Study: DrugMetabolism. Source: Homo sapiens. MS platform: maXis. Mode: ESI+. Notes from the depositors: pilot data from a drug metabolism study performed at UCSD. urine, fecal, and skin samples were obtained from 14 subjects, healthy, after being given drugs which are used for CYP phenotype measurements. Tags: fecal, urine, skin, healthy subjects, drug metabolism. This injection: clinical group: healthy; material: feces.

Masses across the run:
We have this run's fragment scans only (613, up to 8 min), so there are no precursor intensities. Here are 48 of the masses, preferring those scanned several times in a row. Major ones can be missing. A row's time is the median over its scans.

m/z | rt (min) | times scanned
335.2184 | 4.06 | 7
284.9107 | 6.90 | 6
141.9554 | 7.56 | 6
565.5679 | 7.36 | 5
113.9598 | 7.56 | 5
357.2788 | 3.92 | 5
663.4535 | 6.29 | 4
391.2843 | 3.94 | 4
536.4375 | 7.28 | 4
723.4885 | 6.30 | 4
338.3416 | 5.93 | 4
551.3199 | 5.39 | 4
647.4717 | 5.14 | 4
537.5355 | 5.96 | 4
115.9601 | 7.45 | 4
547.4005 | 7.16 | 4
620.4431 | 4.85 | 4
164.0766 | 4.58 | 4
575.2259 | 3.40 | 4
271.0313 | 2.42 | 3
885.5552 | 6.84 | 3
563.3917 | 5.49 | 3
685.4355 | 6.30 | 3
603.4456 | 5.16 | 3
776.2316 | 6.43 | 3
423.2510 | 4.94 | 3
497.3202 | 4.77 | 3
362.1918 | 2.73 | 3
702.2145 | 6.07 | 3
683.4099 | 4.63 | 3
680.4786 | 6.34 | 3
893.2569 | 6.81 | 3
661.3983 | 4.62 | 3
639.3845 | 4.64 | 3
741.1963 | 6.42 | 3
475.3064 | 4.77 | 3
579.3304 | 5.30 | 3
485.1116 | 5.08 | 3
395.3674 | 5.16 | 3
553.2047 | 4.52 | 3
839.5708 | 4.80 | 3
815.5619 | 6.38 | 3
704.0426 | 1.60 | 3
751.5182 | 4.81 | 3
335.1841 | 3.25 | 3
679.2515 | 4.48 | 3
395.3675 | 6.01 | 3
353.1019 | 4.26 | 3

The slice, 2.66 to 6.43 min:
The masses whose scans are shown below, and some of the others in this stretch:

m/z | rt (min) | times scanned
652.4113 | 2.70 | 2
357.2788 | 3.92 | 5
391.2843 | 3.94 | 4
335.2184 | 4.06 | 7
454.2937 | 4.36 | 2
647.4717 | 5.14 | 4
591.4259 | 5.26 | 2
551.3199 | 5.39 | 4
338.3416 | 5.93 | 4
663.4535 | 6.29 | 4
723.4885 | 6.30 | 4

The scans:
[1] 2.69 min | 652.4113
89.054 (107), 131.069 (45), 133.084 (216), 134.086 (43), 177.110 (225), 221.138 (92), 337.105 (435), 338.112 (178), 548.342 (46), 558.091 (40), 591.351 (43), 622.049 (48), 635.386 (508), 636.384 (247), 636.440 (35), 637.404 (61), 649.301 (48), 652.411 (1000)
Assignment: HO-PEG14-OH, OCCOCCOCCOCCOCCOCCOCCOCCOCCOCCOCCOCCOCCOCCO; C28H58O15, [M+NH4]+. No standard was run. Class: Organooxygen compounds.
Possible structures for C28H58O15 [M+NH4]+ (probability):
HO-PEG14-OH, OCCOCCOCCOCCOCCOCCOCCOCCOCCOCCOCCOCCOCCOCCO: 0.99
other: 0.01
Assigned peaks:
131.069: C6H11O3+
133.084: C6H13O3+ (*CCOCCOCCO)
177.110: C8H17O4+ (*CCOCCOCCOCCO)
221.138: C10H21O5+ (*CCOCCOCCOCCOCCO)
548.342: C27H50NO10+
591.351: C26H55O14+ (*OCCOCCOCCOCCOCCOCCOCCOCCOCCOCCOCCOCCOCCO)
635.386: C28H59O15+ (loss of NH3)
652.411: C28H62NO15+ precursor

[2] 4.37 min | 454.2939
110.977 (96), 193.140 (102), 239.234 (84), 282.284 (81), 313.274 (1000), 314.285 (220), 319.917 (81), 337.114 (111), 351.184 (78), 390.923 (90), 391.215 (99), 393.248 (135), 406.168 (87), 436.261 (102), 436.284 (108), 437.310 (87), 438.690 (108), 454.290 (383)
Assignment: Fragments are those of a lysophosphatidylethanolamine. Mass fits LPE 16:0, C21H44NO7P, as [M+H]+. The spectrum gives chain length, not branching or attachment site.
Assigned peaks:
239.234: C16H31O+
313.274: C19H37O3+
436.284: C21H43NO6P+ (loss of H2O)
454.290: C21H45NO7P+ precursor

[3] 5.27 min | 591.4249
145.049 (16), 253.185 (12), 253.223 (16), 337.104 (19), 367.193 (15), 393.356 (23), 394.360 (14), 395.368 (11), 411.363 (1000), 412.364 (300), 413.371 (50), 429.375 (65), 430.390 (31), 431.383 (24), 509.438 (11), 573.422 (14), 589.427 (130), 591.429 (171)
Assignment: C35H59O7+; most likely C35H58O7 as [M+H]+. No structure assigned.
Possible structures for C35H58O7 [M+H]+ (probability):
CCC(CCC(C)C1CCC2C3C(=O)C=C4CC(OC5OC(CO)C(O)C(O)C5O)CCC4(C)C3CCC12C)C(C)C: 0.47
other: 0.53
Assigned peaks:
411.363: C29H47O+
429.375: C29H49O2+

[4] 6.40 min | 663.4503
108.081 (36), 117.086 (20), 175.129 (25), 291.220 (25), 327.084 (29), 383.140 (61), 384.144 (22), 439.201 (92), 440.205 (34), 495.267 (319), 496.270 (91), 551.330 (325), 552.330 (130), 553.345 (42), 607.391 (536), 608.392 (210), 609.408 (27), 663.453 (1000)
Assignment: Tris(2,4-di-tert-butylphenyl)phosphate, C42H63O4P, [M+H]+, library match (level 2). SMILES c1cc(C(C)(C)C)cc(C(C)(C)C)c1OP(=O)(Oc1ccc(C(C)(C)C)cc1C(C)(C)C)Oc1ccc(C(C)(C)C)cc1C(C)(C)C.
Assigned peaks:
383.140: C22H24O4P+
439.201: C26H32O4P+
495.267: C30H40O4P+
551.330: C34H48O4P+
607.391: C38H56O4P+ (loss of C4H8)
663.453: C42H64O4P+ precursor

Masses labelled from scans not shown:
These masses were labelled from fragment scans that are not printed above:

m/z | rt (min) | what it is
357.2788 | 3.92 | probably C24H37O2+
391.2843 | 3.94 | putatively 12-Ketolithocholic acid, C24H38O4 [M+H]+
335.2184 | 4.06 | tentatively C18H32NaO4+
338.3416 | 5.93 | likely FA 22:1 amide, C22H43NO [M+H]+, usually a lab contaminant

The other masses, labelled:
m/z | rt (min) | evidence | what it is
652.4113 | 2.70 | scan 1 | HO-PEG14-OH, C28H58O15 [M+NH4]+, usually a lab contaminant
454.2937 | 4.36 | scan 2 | LPE 16:0, C21H44NO7P [M+H]+
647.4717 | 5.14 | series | likely an ethoxylated polymer, in a series 44.026 Da apart in neutral mass
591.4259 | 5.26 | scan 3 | probably C35H58O7 [M+H]+
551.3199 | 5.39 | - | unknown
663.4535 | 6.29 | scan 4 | putatively Tris(2,4-di-tert-butylphenyl)phosphate, C42H63O4P [M+H]+, usually a lab contaminant
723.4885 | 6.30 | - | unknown